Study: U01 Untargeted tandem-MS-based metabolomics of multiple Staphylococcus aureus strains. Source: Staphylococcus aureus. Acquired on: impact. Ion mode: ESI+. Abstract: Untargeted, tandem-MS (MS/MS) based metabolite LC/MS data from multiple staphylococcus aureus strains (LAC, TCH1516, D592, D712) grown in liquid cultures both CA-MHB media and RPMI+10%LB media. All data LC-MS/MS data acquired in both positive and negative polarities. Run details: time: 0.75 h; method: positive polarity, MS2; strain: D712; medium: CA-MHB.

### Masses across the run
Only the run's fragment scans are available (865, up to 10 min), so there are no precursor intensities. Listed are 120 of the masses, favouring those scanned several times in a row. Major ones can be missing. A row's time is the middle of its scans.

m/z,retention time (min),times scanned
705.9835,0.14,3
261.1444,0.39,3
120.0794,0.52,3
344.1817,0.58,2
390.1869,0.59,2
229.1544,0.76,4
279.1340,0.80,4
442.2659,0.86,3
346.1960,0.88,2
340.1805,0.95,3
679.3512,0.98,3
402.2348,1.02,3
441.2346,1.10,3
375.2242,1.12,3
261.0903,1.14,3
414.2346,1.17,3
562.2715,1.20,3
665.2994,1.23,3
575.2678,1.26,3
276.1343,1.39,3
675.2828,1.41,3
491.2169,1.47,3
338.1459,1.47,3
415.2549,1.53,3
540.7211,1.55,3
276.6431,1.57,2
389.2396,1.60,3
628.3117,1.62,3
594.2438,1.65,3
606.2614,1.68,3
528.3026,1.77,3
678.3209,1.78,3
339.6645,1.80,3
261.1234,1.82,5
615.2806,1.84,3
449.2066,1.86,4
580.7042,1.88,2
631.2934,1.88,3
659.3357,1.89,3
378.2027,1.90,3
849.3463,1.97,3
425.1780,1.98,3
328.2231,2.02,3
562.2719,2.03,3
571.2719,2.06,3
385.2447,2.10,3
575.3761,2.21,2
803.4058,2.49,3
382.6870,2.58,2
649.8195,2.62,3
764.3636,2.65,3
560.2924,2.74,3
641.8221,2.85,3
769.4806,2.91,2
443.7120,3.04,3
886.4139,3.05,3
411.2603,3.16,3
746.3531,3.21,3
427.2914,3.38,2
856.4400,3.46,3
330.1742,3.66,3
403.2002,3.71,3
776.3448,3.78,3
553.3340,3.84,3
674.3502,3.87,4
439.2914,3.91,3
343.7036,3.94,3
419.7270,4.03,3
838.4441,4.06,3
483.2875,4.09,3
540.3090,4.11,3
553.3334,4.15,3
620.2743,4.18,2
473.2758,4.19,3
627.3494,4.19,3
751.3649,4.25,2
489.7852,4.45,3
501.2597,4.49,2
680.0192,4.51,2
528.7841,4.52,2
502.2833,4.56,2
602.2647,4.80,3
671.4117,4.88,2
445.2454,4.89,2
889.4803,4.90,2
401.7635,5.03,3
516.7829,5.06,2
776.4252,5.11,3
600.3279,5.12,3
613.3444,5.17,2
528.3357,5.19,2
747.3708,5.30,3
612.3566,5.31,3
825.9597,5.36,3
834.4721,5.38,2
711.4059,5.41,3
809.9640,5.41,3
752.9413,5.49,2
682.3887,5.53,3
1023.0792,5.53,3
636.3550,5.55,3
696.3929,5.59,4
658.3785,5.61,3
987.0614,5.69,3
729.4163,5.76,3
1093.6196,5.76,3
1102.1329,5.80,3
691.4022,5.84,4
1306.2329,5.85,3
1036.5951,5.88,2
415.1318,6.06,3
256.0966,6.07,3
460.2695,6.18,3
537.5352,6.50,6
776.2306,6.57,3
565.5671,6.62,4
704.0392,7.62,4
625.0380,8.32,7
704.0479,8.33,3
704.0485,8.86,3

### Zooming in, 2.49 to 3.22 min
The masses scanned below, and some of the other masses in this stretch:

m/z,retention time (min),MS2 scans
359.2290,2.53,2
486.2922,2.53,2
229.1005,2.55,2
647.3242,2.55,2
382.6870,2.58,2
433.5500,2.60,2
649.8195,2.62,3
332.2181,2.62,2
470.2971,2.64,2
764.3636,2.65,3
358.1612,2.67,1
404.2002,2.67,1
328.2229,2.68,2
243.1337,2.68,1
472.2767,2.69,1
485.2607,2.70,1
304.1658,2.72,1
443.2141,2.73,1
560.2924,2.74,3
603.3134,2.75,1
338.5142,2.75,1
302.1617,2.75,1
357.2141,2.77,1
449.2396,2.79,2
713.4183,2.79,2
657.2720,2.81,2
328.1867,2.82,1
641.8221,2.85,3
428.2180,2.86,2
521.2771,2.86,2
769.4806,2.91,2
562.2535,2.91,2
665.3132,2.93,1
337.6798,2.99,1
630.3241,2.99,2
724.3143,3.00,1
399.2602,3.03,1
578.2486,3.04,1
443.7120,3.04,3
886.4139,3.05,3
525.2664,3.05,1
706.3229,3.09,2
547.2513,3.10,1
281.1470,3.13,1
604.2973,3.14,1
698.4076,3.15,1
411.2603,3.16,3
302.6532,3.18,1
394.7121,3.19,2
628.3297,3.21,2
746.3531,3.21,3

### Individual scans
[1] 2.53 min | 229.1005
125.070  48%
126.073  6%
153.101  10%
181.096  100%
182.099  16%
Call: [M+H]+ of C10H16N2O2S; a weak lead is cyclo(methionylpropyl), CSCCC1NC(=O)C2CCCN2C1=O or something close to it.
Peak formulas, by exact mass: m/z 125.070 C6H9N2O+ (loss of C4H8OS); m/z 153.101 C8H13N2O+ (loss of C2H4OS); m/z 181.096 C9H13N2O2+ (loss of CH4S)

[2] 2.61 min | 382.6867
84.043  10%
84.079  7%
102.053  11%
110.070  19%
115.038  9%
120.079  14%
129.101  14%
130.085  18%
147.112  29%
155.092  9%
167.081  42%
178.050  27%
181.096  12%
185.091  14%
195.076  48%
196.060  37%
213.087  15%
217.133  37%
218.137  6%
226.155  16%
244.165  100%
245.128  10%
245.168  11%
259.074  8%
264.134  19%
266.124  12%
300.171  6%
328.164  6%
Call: Fragments with one fitting formula: 102.053 C4H8NO2+, 84.079 C5H10N+. Formula: undetermined. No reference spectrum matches.

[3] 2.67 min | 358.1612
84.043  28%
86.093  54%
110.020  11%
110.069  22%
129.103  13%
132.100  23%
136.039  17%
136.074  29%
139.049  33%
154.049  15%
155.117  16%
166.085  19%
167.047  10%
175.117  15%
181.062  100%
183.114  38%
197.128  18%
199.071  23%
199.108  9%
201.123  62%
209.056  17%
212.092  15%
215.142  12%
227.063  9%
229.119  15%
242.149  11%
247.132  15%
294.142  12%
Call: Best ion formula, uncertain: C15H24N3O7+.
Peak formulas, by exact mass: m/z 84.043 C4H6NO+; m/z 132.100 C6H14NO2+; m/z 136.039 C7H6NO2+; m/z 136.074 C8H10NO+; m/z 139.049 C6H7N2O2+; m/z 154.049 C7H8NO3+; m/z 155.117 C8H15N2O+; m/z 166.085 C9H12NO2+ (loss of C6H12N2O5); m/z 167.047 C12H7O+; m/z 197.128 C10H17N2O2+ (loss of C5H7NO5); m/z 199.071 C8H11N2O4+ (loss of C7H13NO3); m/z 199.108 C9H15N2O3+ (loss of C6H9NO4); m/z 201.123 C9H17N2O3+ (loss of C6H7NO4); m/z 209.056 C9H9N2O4+ (loss of C6H15NO3); m/z 212.092 C10H14NO4+ (loss of C5H10N2O3); m/z 229.119 C10H17N2O4+ (loss of C5H7NO3); m/z 242.149 C11H20N3O3+ (loss of C4H4O4); m/z 294.142 C14H20N3O4+ (loss of CH2O2 + H2O)

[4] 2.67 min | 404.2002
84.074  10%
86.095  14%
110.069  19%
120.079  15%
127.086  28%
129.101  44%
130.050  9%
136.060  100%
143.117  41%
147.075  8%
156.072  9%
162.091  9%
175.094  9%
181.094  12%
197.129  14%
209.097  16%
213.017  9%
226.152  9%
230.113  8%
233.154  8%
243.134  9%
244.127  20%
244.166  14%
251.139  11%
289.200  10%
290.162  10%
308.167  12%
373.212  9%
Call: Fragments with one fitting formula: 86.095 C5H12N+. Formula: undetermined. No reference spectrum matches.

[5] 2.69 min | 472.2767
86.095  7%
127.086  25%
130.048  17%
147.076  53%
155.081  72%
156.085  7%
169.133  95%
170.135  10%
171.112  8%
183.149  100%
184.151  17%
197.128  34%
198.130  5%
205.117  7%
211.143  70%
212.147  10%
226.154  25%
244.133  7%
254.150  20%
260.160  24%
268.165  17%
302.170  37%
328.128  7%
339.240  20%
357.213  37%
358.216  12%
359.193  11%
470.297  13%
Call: Likely formula C21H37N5O7 ([M+H]+, ion C21H38N5O7+). Class: Polypeptides.
Peak formulas, by exact mass: m/z 86.095 C5H12N+; m/z 127.086 C6H11N2O+; m/z 147.076 C5H11N2O3+; m/z 155.081 C7H11N2O2+; m/z 169.133 C9H17N2O+; m/z 171.112 C8H15N2O2+; m/z 183.149 C10H19N2O+; m/z 197.128 C10H17N2O2+; m/z 205.117 C8H17N2O4+; m/z 211.143 C11H19N2O2+; m/z 226.154 C11H20N3O2+; m/z 244.133 C15H18NO2+; m/z 260.160 C11H22N3O4+; m/z 268.165 C13H22N3O3+; m/z 302.170 C13H24N3O5+ (loss of C8H14N2O2); m/z 357.213 C16H29N4O5+ (loss of C5H9NO2)

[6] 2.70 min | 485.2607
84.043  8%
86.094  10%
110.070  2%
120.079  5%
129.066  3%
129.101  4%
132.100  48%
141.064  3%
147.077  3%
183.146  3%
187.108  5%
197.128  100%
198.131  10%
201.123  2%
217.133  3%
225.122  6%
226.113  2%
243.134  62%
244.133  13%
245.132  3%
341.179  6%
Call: Ion formula C22H37N4O8+; adduct and structure open. A better scan would help confirm this.
Peak formulas, by exact mass: m/z 84.043 C4H6NO+; m/z 120.079 C8H10N+; m/z 129.101 C6H13N2O+; m/z 132.100 C6H14NO2+; m/z 187.108 C8H15N2O3+; m/z 197.128 C10H17N2O2+; m/z 225.122 C11H17N2O3+; m/z 243.134 C11H19N2O4+; m/z 244.133 C15H18NO2+; m/z 341.179 C15H25N4O5+ (loss of C7H12O3)

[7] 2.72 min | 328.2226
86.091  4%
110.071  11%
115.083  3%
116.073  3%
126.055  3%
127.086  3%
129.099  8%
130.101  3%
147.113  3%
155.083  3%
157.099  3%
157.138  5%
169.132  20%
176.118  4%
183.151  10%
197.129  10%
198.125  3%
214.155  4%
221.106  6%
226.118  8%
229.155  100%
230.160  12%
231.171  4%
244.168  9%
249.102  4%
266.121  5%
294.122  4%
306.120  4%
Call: Likely formula C16H29N3O4 ([M+H]+, ion C16H30N3O4+).
Peak formulas, by exact mass: m/z 110.071 C5H8N3+; m/z 169.132 C9H17N2O+ (loss of C7H13NO3); m/z 176.118 C10H14N3+; m/z 197.129 C10H17N2O2+ (loss of C6H13NO2); m/z 214.155 C10H20N3O2+ (loss of C6H10O2); m/z 226.118 C10H16N3O3+ (loss of C6H14O); m/z 229.155 C11H21N2O3+ (loss of C5H9NO); m/z 231.171 C11H23N2O3+ (loss of C5H7NO)

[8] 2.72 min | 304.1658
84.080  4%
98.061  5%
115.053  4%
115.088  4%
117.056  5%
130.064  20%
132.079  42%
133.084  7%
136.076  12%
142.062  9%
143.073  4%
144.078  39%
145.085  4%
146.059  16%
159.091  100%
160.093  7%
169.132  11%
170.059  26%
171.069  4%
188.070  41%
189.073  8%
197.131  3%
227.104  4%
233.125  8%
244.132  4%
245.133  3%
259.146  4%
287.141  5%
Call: [M+H]+ of C16H21N3O3; a weak lead is tryptophylvaline, CC(C)C(NC(=O)C(N)Cc1c[nH]c2ccccc12)C(=O)O or something close to it. Class: Carboxylic acids and derivatives.
Peak formulas, by exact mass: m/z 84.080 C5H10N+; m/z 130.064 C9H8N+ (loss of C7H14N2O3); m/z 132.079 C9H10N+ (loss of C7H12N2O3); m/z 136.076 C8H10NO+ (loss of C8H12N2O2); m/z 145.085 C7H13O3+ (loss of C9H9N3); m/z 146.059 C9H8NO+ (loss of C7H14N2O2); m/z 159.091 C10H11N2+ (loss of C6H11NO3); m/z 169.132 C9H17N2O+ (loss of C7H5NO2); m/z 170.059 C11H8NO+ (loss of C5H14N2O2); m/z 188.070 C11H10NO2+ (loss of C5H12N2O); m/z 244.132 C15H18NO2+ (loss of CH4N2O)

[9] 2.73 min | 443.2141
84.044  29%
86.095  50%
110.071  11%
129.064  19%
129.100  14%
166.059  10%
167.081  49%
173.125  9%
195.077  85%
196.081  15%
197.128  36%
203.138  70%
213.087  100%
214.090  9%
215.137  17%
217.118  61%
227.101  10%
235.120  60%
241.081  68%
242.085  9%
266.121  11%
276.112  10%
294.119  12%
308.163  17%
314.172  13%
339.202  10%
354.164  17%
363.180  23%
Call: Best ion formula, uncertain: C19H31N4O8+.
Peak formulas, by exact mass: m/z 84.044 C4H6NO+; m/z 86.095 C5H12N+; m/z 110.071 C5H8N3+; m/z 129.064 C5H9N2O2+; m/z 129.100 C6H13N2O+; m/z 166.059 C7H8N3O2+; m/z 167.081 C8H11N2O2+; m/z 195.077 C9H11N2O3+; m/z 197.128 C10H17N2O2+; m/z 203.138 C9H19N2O3+; m/z 213.087 C9H13N2O4+; m/z 215.137 C10H19N2O3+; m/z 217.118 C9H17N2O4+; m/z 227.101 C10H15N2O4+; m/z 235.120 C16H15N2+; m/z 241.081 C10H13N2O5+; m/z 266.121 C10H20NO7+ (loss of C9H11N3O); m/z 294.119 C11H20NO8+ (loss of C8H11N3); m/z 354.164 C16H24N3O6+ (loss of C3H7NO2)

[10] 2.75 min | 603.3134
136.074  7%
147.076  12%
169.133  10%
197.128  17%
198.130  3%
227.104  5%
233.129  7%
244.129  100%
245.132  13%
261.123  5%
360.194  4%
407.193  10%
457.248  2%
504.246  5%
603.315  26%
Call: Likely CC(C)C(N)C(=O)N1CCCC1C(=O)NC(Cc1ccc(O)cc1)C(=O)N1CCCC1C(=O)NC(CCC(N)=O)C(=O)O or a close isomer (C29H42N6O8, [M+H]+).
Peak formulas, by exact mass: m/z 136.074 C8H10NO+; m/z 147.076 C5H11N2O3+; m/z 169.133 C9H17N2O+; m/z 197.128 C10H17N2O2+; m/z 233.129 C13H17N2O2+; m/z 244.129 C10H18N3O4+; m/z 261.123 C14H17N2O3+; m/z 360.194 C24H26NO2+; m/z 603.315 C29H43N6O8+ precursor

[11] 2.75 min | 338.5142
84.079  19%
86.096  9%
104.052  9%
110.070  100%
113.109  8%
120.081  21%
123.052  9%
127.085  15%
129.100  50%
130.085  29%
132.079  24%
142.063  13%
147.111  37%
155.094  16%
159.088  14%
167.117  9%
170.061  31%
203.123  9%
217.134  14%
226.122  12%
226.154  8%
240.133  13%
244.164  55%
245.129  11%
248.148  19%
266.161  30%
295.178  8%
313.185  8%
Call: Fragments with one fitting formula: 120.081 C8H10N+, 86.096 C5H12N+. Possible markers: 120.081 (phenylalanine immonium). Formula: undetermined. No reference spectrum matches.

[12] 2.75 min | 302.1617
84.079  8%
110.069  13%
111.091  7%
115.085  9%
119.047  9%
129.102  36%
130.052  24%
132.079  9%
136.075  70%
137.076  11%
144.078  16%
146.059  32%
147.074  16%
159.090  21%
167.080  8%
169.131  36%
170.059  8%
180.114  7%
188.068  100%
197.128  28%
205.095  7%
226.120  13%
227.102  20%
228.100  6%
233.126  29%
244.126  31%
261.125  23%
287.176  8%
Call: Fragments with one fitting formula: 115.085 C5H11N2O+, 111.091 C6H11N2+, 84.079 C5H10N+. Formula: undetermined. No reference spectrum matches.

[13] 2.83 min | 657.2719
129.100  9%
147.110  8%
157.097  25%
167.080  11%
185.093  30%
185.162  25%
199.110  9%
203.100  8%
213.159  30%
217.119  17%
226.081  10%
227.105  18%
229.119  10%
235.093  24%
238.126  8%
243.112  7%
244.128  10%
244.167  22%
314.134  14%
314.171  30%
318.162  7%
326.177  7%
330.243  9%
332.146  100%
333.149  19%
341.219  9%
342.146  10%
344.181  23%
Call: Likely formula C27H40N6O13 ([M+H]+, ion C27H41N6O13+). A better scan would help confirm this.
Candidates for C27H40N6O13 [M+H]+, with the chance of each: CC(C)C(NC(=O)C(CC(=O)O)NC(=O)C1CCC(=O)N1)C(=O)N1CCCC1C(=O)NC(CO)C(=O)NC(CCC(=O)O)C(=O)O (in silico), p=18%; not listed, p=82%
Peak formulas, by exact mass: m/z 157.097 C7H13N2O2+; m/z 167.080 C8H11N2O2+; m/z 199.110 C14H15O+; m/z 213.159 C11H21N2O2+; m/z 226.081 C9H12N3O4+; m/z 243.112 C14H15N2O2+; m/z 244.128 C10H18N3O4+; m/z 314.171 C14H24N3O5+; m/z 326.177 C13H28NO8+; m/z 330.243 C21H32NO2+

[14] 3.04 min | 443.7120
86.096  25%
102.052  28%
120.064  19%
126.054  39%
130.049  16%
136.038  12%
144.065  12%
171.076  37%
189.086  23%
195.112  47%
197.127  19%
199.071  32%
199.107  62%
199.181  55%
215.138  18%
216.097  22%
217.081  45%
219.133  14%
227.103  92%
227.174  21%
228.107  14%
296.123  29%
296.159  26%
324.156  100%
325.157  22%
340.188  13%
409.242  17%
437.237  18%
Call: Fragments with one fitting formula: 144.065 C6H10NO3+, 120.064 C4H10NO3+, 86.096 C5H12N+. Possible markers: 86.096 (leucine or isoleucine immonium). Formula: undetermined. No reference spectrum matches.

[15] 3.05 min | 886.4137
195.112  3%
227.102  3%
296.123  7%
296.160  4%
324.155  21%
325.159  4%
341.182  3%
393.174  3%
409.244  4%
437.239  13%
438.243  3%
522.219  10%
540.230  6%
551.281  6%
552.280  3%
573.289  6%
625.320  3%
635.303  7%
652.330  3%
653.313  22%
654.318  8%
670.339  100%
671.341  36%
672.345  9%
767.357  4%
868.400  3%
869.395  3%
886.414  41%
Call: Likely formula C37H59N9O16 ([M+H]+, ion C37H60N9O16+). A better scan would help confirm this.

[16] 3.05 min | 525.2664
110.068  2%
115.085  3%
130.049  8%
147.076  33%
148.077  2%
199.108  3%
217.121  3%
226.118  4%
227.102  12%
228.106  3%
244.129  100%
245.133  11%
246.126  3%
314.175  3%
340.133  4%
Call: Likely formula C23H36N6O8 ([M+H]+, ion C23H37N6O8+).
Candidates for C23H36N6O8 [M+H]+, with the chance of each: CC(C)CC(NC(=O)CNC(=O)C1CCC(=O)N1)C(=O)N1CCCC1C(=O)NC(CCC(N)=O)C(=O)O (in silico), p=6%; CCC(C)C(NC(=O)CNC(=O)C1CCC(=O)N1)C(=O)N1CCCC1C(=O)NC(CCC(N)=O)C(=O)O (in silico), p=4%; not listed, p=90%
Peak formulas, by exact mass: m/z 130.049 C5H8NO3+; m/z 147.076 C5H11N2O3+; m/z 226.118 C10H16N3O3+; m/z 244.129 C10H18N3O4+

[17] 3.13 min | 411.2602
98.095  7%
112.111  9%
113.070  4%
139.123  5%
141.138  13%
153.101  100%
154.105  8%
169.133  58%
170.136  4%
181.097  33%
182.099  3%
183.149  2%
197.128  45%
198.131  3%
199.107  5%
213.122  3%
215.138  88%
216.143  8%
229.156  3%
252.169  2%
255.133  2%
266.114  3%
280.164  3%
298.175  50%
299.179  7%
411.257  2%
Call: Likely formula C20H34N4O5 ([M+H]+, ion C20H35N4O5+).
Peak formulas, by exact mass: m/z 98.095 C6H12N+; m/z 112.111 C7H14N+; m/z 139.123 C8H15N2+; m/z 141.138 C8H17N2+; m/z 153.101 C8H13N2O+; m/z 169.133 C9H17N2O+; m/z 181.097 C9H13N2O2+; m/z 197.128 C10H17N2O2+; m/z 199.107 C9H15N2O3+; m/z 215.138 C10H19N2O3+ (loss of C10H16N2O2); m/z 298.175 C14H24N3O4+ (loss of C6H11NO); m/z 411.257 C20H35N4O5+ precursor

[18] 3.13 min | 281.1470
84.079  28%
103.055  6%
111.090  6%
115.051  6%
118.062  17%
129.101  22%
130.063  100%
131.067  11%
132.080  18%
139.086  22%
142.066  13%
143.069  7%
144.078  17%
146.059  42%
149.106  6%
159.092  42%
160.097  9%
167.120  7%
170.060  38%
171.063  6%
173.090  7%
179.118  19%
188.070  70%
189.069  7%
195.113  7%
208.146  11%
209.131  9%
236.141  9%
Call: Candidate ion formulas, none certain: C14H21N2O4+ 0.12. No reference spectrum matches.

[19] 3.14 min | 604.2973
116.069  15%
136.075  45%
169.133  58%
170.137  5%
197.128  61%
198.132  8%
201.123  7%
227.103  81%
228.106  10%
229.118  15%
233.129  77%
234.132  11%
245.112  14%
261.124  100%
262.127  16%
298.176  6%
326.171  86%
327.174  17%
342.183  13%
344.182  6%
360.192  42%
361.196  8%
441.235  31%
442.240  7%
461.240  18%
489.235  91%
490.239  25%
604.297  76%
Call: Likely beta-casochemotide-1, CC(C)C(NC(=O)C1CCCN1C(=O)C(N)Cc1ccc(O)cc1)C(=O)NC(CCC(=O)O)C(=O)N1CCCC1C(=O)O or a close isomer (C29H41N5O9, [M+H]+). Class: Polypeptides.
Peak formulas, by exact mass: m/z 116.069 C5H10NO2+; m/z 136.075 C8H10NO+; m/z 169.133 C9H17N2O+; m/z 197.128 C10H17N2O2+; m/z 201.123 C9H17N2O3+; m/z 227.103 C10H15N2O4+; m/z 229.118 C10H17N2O4+; m/z 233.129 C13H17N2O2+; m/z 245.112 C10H17N2O5+; m/z 342.183 C12H28N3O8+; m/z 604.297 C29H42N5O9+ precursor

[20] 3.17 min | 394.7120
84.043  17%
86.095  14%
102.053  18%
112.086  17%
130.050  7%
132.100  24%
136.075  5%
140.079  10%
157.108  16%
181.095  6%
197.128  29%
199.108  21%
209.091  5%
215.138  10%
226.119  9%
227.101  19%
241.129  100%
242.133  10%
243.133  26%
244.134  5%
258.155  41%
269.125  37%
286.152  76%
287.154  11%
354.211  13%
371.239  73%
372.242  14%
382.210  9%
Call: Fragments with one fitting formula: 102.053 C4H8NO2+, 86.095 C5H12N+. Formula: undetermined. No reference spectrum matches.

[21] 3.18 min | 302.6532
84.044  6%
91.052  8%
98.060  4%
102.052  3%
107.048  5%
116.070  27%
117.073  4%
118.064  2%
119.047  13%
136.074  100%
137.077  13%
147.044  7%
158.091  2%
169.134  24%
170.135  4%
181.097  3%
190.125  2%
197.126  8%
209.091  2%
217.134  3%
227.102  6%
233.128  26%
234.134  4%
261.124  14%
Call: Fragments with one fitting formula: 84.044 C4H6NO+. Formula: undetermined. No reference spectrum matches.

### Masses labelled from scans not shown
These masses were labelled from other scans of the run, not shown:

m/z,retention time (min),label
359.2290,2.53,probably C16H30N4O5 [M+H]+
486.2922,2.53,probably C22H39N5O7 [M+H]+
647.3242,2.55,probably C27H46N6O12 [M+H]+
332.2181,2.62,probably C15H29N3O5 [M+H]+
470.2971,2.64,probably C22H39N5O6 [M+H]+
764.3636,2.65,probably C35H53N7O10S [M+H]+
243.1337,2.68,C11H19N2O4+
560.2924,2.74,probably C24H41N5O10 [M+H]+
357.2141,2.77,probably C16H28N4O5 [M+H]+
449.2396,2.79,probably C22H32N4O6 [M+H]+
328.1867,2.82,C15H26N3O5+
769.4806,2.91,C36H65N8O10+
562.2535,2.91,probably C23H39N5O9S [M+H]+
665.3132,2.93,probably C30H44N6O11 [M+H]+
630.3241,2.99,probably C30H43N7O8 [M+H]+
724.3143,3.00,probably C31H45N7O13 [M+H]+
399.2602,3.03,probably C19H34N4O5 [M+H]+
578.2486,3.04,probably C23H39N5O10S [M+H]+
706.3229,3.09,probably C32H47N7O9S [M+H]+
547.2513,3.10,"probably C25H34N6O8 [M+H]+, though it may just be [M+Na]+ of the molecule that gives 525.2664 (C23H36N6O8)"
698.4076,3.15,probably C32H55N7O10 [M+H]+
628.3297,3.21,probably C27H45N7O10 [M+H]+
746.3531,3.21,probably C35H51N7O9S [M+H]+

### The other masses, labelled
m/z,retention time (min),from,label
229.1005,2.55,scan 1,"tentatively cyclo(methionylpropyl) or an isomer, C10H16N2O2S [M+H]+"
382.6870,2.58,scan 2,unlabelled
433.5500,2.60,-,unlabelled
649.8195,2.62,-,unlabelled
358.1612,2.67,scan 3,tentatively C15H24N3O7+
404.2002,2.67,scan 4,unlabelled
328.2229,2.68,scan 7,probably C16H29N3O4 [M+H]+
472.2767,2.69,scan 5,probably C21H37N5O7 [M+H]+
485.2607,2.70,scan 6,probably C22H37N4O8+
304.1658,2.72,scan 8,"tentatively tryptophylvaline or an isomer, C16H21N3O3 [M+H]+"
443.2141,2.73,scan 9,tentatively C19H31N4O8+
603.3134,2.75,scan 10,"likely CC(C)C(N)C(=O)N1CCCC1C(=O)NC(Cc1ccc(O)cc1)C(=O)N1CCCC1C(=O)NC(CCC(N)=O)C(=O)O or an isomer, C29H42N6O8 [M+H]+"
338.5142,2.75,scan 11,unlabelled
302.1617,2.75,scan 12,unlabelled
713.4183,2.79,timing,probably [2M+H]+ of the molecule that gives 357.2141 (C16H28N4O5)
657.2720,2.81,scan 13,probably C27H40N6O13 [M+H]+
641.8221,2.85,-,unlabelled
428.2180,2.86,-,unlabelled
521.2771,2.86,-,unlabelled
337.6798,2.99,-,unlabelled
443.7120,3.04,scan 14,unlabelled
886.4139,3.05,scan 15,probably C37H59N9O16 [M+H]+
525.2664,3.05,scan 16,probably C23H36N6O8 [M+H]+
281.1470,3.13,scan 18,unlabelled
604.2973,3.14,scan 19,"likely beta-casochemotide-1 or an isomer, C29H41N5O9 [M+H]+"
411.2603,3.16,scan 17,probably C20H34N4O5 [M+H]+
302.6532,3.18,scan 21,unlabelled
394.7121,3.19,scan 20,unlabelled

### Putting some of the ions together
- At 2.77 min, 2 masses probably come from one molecule, C16H28N4O5: 357.2141 [M+H]+ and 713.4183 [2M+H]+.